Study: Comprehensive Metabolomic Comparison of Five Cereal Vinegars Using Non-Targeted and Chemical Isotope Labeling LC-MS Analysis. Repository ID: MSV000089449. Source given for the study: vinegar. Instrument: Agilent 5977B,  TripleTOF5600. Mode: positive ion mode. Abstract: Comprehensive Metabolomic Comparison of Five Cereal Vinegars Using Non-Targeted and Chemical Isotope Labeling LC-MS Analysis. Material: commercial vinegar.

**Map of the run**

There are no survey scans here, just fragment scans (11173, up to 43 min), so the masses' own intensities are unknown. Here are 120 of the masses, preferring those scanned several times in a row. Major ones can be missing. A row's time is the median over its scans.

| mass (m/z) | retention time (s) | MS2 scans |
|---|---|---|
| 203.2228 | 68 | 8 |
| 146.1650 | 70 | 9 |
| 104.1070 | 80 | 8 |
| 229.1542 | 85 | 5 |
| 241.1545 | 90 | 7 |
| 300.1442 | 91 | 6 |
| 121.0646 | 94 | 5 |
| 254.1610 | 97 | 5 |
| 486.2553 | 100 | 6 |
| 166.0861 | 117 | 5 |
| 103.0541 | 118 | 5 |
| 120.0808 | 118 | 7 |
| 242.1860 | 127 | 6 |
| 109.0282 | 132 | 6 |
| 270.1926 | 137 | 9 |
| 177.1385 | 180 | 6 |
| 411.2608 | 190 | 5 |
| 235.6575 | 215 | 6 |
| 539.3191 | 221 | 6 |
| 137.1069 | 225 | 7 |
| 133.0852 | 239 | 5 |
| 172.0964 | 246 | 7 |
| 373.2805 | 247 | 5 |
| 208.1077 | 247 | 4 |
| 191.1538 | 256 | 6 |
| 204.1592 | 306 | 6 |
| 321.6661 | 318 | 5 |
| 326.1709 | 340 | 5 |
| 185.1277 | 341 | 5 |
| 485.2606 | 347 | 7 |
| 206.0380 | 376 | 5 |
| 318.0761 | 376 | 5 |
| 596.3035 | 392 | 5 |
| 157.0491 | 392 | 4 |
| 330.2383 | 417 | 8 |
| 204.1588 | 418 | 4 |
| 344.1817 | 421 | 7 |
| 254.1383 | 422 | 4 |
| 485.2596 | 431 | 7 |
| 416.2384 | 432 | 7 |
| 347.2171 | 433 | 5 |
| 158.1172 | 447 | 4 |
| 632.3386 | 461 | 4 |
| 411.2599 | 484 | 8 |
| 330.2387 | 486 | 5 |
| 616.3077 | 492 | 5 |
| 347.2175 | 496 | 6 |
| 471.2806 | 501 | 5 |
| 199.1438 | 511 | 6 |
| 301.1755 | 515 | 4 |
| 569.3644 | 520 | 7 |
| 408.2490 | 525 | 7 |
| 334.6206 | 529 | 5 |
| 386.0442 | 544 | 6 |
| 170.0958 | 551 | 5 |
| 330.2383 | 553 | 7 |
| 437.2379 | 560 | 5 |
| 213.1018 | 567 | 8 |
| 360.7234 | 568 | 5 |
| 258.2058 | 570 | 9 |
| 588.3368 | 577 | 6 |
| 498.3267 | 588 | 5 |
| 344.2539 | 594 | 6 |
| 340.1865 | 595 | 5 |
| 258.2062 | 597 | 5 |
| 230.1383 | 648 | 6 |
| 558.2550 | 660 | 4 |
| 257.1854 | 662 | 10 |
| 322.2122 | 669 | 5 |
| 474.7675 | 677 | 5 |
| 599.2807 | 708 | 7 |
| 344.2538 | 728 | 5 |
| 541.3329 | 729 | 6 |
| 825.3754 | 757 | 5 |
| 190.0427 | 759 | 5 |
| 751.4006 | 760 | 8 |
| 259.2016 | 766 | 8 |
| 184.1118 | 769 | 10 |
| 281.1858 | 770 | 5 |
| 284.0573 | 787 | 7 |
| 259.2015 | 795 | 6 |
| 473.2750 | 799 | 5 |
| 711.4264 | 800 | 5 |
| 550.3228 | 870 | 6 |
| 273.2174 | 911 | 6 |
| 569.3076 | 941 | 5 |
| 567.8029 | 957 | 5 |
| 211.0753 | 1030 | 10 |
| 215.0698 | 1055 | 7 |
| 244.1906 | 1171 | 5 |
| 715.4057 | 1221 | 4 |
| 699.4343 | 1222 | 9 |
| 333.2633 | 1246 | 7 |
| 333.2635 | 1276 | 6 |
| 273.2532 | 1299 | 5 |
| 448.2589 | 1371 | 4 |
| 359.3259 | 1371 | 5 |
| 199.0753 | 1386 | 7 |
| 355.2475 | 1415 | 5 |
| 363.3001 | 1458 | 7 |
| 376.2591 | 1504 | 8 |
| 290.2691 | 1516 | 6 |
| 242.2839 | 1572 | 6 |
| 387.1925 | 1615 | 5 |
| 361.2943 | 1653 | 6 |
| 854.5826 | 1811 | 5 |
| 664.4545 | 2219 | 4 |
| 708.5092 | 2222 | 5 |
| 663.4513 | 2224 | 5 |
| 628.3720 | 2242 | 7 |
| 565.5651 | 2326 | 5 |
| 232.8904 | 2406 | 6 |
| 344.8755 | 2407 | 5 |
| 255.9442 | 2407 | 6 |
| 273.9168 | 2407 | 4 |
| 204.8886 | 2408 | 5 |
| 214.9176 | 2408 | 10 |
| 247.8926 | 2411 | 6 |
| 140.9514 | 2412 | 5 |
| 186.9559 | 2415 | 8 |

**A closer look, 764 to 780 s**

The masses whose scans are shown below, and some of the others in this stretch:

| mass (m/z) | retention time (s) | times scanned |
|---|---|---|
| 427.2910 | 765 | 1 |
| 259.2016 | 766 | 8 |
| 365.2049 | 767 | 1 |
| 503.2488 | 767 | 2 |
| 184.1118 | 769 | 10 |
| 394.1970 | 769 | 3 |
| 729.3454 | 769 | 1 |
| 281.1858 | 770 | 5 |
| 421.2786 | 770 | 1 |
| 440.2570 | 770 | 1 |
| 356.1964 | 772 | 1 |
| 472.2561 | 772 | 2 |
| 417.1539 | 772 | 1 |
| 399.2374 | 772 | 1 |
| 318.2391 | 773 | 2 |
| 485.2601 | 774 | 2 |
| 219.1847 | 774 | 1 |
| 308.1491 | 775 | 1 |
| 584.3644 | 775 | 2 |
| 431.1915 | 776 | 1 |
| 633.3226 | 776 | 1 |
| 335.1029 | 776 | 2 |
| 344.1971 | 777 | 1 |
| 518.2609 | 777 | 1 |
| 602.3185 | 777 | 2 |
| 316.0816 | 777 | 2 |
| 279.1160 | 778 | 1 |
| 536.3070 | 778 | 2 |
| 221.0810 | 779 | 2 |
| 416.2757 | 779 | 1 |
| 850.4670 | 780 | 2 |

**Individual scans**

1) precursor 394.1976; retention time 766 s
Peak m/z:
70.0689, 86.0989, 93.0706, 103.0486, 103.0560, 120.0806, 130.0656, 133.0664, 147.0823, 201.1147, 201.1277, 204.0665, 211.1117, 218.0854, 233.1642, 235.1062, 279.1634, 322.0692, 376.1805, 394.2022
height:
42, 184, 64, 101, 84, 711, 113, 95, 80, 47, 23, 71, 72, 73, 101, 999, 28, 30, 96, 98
C19H28N3O6+; most likely C19H27N3O6 as [M+H]+. No structure assigned.
Structure candidates for C19H27N3O6 [M+H]+, most likely first: Asp-Phe-Ile, CCC(C)C(NC(=O)C(Cc1ccccc1)NC(=O)C(N)CC(=O)O)C(=O)O 0.17; Leu-Phe-Asp, CC(C)CC(N)C(=O)NC(Cc1ccccc1)C(=O)NC(CC(=O)O)C(=O)O 0.11; Phe-Asp-Ile, CCC(C)C(NC(=O)C(CC(=O)O)NC(=O)C(N)Cc1ccccc1)C(=O)O 0.08; Asp-Phe-Leu, CC(C)CC(NC(=O)C(Cc1ccccc1)NC(=O)C(N)CC(=O)O)C(=O)O 0.06; Phe-Leu-Asp, CC(C)CC(NC(=O)C(N)Cc1ccccc1)C(=O)NC(CC(=O)O)C(=O)O 0.06; none of these 0.52
Peak formulas, by exact mass: 93.0706 C7H9+; 120.0806 C8H10N+; 130.0656 C9H8N+; 204.0665 C11H10NO3+; 211.1117 C15H15O+; 233.1642 C14H21N2O+; 394.2022 precursor

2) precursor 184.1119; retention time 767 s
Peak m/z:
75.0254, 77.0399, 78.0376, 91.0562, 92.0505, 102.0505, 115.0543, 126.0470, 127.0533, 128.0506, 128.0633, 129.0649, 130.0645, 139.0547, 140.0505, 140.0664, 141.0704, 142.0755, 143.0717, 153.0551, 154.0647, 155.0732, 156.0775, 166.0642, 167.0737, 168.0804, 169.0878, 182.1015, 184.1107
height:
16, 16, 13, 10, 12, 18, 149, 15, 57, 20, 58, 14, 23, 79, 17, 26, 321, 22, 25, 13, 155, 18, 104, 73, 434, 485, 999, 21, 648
C13H14N+; most likely C13H13N as [M+H]+. No structure assigned. Likely class: Pyridines and derivatives.
Peak formulas, by exact mass: 115.0543 C9H7+ loss of C4H7N; 127.0533 C10H7+ loss of C3H7N; 139.0547 C11H7+ loss of C2H7N; 141.0704 C11H9+ loss of C2H5N; 154.0647 C11H8N+ loss of C2H6; 168.0804 C12H10N+ loss of CH4; 169.0878 C12H11N+•; 184.1107 precursor

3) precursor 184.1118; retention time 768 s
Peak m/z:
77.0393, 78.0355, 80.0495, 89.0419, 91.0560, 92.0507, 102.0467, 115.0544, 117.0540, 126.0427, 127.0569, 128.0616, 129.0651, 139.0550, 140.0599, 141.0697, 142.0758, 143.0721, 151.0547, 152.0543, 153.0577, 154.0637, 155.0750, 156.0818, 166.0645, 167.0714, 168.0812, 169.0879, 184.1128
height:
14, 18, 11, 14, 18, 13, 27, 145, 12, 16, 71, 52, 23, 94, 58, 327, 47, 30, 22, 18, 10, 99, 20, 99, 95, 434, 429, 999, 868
C13H14N+; most likely C13H13N as [M+H]+. No structure assigned. Likely class: Pyridines and derivatives.
Peak formulas, by exact mass: 115.0544 C9H7+ loss of C4H7N; 139.0550 C11H7+ loss of C2H7N; 141.0697 C11H9+ loss of C2H5N; 156.0818 C11H10N+ loss of C2H4; 168.0812 C12H10N+ loss of CH4; 169.0879 C12H11N+•; 184.1128 precursor

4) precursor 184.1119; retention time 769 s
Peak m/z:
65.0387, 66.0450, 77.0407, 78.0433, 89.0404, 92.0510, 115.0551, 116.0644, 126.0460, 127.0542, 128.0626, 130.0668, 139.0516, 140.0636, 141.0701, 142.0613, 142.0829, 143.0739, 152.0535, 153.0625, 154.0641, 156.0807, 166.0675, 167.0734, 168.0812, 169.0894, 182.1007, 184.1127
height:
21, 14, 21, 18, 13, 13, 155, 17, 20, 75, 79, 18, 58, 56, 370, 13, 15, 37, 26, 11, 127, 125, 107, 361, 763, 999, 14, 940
C13H14N+; most likely C13H13N as [M+H]+. No structure assigned. Likely class: Pyridines and derivatives.
Peak formulas, by exact mass: 115.0551 C9H7+ loss of C4H7N; 127.0542 C10H7+ loss of C3H7N; 141.0701 C11H9+ loss of C2H5N; 154.0641 C11H8N+ loss of C2H6; 156.0807 C11H10N+ loss of C2H4; 168.0812 C12H10N+ loss of CH4; 169.0894 C12H11N+•; 184.1127 precursor

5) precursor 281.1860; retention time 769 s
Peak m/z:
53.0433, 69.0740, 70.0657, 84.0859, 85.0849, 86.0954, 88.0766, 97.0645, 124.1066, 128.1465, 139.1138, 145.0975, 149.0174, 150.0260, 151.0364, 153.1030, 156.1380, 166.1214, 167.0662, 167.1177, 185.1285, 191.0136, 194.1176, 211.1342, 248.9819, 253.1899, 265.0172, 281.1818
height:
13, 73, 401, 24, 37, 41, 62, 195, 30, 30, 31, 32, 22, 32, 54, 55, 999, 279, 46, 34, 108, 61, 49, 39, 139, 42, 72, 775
By mass alone: 153.1030 C8H13N2O+, 88.0766 C4H10NO+, 70.0657 C4H8N+. Commonly read as 70.0657 (proline immonium), though other structures fit. Formula candidates: C15H25N2O3+ 0.34.

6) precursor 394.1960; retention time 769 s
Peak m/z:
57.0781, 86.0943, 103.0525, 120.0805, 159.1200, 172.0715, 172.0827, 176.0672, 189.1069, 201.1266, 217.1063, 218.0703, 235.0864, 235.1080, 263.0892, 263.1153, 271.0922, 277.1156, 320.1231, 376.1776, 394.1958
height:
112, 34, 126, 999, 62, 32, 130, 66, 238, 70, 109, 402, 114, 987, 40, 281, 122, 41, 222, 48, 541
Tentative composition C19H28N3O6+. This scan alone may not settle the call.
Structure candidates for C19H27N3O6 [M+H]+, most likely first: Asp-Phe-Ile, CCC(C)C(NC(=O)C(Cc1ccccc1)NC(=O)C(N)CC(=O)O)C(=O)O 0.11; Leu-Phe-Asp, CC(C)CC(N)C(=O)NC(Cc1ccccc1)C(=O)NC(CC(=O)O)C(=O)O 0.07; Phe-Asp-Ile, CCC(C)C(NC(=O)C(CC(=O)O)NC(=O)C(N)Cc1ccccc1)C(=O)O 0.05; Asp-Phe-Leu, CC(C)CC(NC(=O)C(Cc1ccccc1)NC(=O)C(N)CC(=O)O)C(=O)O 0.04; Phe-Leu-Asp, CC(C)CC(NC(=O)C(N)Cc1ccccc1)C(=O)NC(CC(=O)O)C(=O)O 0.04; none of these 0.69
Peak formulas, by exact mass: 120.0805 C8H10N+; 176.0672 C5H10N3O4+; 217.1063 C10H17O5+; 218.0703 C11H10N2O3+•; 235.1080 C12H15N2O3+; 263.1153 C14H17NO4+•; 271.0922 C11H15N2O6+; 320.1231 C15H18N3O5+ loss of C4H10O; 394.1958 precursor

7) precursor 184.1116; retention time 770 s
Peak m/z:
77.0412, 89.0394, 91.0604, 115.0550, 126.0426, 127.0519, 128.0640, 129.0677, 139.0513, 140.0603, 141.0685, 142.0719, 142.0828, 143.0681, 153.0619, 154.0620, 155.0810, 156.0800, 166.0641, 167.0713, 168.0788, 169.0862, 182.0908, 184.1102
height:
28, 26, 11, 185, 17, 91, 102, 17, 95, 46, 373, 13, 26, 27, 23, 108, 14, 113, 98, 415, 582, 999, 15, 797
Neutral losses: C2H4 to 156.0800. By mass alone: 115.0550 C9H7+.

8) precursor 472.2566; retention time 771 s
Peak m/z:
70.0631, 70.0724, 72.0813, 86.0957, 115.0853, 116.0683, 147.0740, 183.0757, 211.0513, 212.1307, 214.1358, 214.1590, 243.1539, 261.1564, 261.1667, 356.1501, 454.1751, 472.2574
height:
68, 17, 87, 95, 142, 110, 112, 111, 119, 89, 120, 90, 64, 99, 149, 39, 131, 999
By mass alone: 86.0957 C5H12N+, 72.0813 C4H10N+. Commonly read as 86.0957 (leucine or isoleucine immonium), though other structures fit.

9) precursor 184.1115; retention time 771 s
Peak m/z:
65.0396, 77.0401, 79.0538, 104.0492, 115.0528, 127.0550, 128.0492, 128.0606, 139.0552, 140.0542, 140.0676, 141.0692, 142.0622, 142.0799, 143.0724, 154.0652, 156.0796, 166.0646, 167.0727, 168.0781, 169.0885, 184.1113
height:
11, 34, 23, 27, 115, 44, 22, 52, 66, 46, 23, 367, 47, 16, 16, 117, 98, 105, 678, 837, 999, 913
C13H14N+; most likely C13H13N as [M+H]+. No structure assigned.

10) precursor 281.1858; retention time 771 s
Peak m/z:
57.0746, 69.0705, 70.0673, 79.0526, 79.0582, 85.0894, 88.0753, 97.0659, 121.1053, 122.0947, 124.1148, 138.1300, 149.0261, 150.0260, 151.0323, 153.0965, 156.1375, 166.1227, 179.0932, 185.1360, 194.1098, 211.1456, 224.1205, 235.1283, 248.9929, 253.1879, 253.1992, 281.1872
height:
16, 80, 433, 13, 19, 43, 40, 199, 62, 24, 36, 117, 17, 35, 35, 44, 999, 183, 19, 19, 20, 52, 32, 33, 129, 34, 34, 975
Tentative composition C15H25N2O3+. This spectrum alone may not be enough to confirm it.
Peak formulas, by exact mass: 69.0705 C5H9+; 88.0753 C4H10NO+; 97.0659 C6H9O+; 156.1375 C9H18NO+; 166.1227 C10H16NO+; 211.1456 C11H19N2O2+ loss of C4H6O; 281.1872 precursor

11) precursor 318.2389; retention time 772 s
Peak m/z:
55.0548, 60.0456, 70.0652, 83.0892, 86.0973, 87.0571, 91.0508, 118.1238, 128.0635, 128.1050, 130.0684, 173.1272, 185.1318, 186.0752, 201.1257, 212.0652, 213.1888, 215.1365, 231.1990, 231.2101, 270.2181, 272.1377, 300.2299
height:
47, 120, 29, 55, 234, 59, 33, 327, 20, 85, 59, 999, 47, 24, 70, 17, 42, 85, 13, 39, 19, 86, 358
Neutral losses: H2O to 300.2299. By mass alone: 118.1238 C6H16NO+, 86.0973 C5H12N+, 60.0456 C2H6NO+. Commonly read as 86.0973 (leucine or isoleucine immonium), though other structures fit.

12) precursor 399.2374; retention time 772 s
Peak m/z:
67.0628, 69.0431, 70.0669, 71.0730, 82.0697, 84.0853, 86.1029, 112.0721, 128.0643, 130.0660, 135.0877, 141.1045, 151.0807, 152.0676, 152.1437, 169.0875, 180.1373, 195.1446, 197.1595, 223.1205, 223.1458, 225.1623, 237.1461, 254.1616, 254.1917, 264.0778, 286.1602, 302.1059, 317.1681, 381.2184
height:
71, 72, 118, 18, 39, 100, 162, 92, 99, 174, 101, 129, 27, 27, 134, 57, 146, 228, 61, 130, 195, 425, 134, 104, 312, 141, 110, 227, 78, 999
By mass alone: 152.1437 C10H18N+, 130.0660 C9H8N+. Commonly read as 130.0660 (indole methylene), though other structures fit.

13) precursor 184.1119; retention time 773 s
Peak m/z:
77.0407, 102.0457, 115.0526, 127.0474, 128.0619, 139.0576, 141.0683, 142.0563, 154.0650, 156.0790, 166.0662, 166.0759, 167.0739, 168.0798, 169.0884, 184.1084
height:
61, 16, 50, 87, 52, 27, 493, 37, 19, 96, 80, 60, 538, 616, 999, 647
Formula candidates: C13H14N+ 0.92. The first would be C13H13N as [M+H]+.

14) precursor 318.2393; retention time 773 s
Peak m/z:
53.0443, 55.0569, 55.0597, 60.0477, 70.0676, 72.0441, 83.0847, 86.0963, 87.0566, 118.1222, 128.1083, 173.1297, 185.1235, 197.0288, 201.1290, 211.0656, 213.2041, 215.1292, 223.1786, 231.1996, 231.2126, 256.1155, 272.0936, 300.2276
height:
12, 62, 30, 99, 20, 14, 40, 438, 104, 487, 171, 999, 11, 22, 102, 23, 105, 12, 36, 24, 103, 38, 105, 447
C15H32N3O4+; most likely C15H31N3O4 as [M+H]+. No structure assigned.
Peak formulas, by exact mass: 86.0963 C5H12N+; 87.0566 C3H7N2O+; 118.1222 C6H16NO+; 128.1083 C7H14NO+; 173.1297 C8H17N2O2+; 300.2276 C15H30N3O3+ loss of H2O

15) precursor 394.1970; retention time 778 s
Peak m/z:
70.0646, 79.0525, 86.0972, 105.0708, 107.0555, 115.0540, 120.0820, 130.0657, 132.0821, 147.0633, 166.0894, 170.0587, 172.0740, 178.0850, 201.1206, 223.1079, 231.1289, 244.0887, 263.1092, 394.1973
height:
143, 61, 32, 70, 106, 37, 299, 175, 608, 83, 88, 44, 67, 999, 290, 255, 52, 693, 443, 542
Tentative composition C19H28N3O6+. This scan alone may not settle the call.
Structure candidates for C19H27N3O6 [M+H]+, most likely first: Asp-Phe-Ile, CCC(C)C(NC(=O)C(Cc1ccccc1)NC(=O)C(N)CC(=O)O)C(=O)O 0.11; Leu-Phe-Asp, CC(C)CC(N)C(=O)NC(Cc1ccccc1)C(=O)NC(CC(=O)O)C(=O)O 0.07; Phe-Asp-Ile, CCC(C)C(NC(=O)C(CC(=O)O)NC(=O)C(N)Cc1ccccc1)C(=O)O 0.05; Asp-Phe-Leu, CC(C)CC(NC(=O)C(Cc1ccccc1)NC(=O)C(N)CC(=O)O)C(=O)O 0.04; Phe-Leu-Asp, CC(C)CC(NC(=O)C(N)Cc1ccccc1)C(=O)NC(CC(=O)O)C(=O)O 0.04; none of these 0.69
Peak formulas, by exact mass: 70.0646 C4H8N+; 105.0708 C8H9+; 120.0820 C8H10N+; 130.0657 C9H8N+; 132.0821 C9H10N+; 223.1079 C11H15N2O3+; 244.0887 C18H12O+•; 394.1973 precursor

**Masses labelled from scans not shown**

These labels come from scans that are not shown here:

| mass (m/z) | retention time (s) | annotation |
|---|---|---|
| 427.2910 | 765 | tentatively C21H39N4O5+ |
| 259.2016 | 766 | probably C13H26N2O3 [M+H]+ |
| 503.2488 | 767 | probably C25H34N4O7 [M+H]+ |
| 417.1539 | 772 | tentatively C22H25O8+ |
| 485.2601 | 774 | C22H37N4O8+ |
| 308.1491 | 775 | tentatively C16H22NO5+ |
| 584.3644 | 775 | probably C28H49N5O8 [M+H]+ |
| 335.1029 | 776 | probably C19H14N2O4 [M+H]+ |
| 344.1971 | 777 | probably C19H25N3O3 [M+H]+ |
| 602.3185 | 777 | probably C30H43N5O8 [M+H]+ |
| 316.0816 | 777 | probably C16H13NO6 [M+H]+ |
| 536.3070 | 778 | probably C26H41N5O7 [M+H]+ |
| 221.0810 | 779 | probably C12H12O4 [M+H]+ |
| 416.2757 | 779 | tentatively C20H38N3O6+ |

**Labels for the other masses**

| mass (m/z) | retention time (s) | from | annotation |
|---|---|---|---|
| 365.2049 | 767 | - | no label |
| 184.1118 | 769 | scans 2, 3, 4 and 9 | probably C13H13N [M+H]+ |
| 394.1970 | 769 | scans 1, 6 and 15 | probably C19H27N3O6 [M+H]+ |
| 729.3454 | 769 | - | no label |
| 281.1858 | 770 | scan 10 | tentatively C15H25N2O3+ |
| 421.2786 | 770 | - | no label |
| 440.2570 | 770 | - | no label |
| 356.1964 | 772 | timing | probably [M+K]+ of the molecule that gives 318.2391 (C15H31N3O4) |
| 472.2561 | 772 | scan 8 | no label |
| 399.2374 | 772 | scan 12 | no label |
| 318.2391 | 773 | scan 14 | probably C15H31N3O4 [M+H]+ |
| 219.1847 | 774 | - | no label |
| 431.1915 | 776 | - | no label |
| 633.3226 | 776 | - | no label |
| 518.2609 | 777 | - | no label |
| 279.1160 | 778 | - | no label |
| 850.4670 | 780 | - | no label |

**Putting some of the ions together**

- At 773 s, 2 masses probably come from one molecule, C15H31N3O4: 318.2391 [M+H]+ and 356.1964 [M+K]+.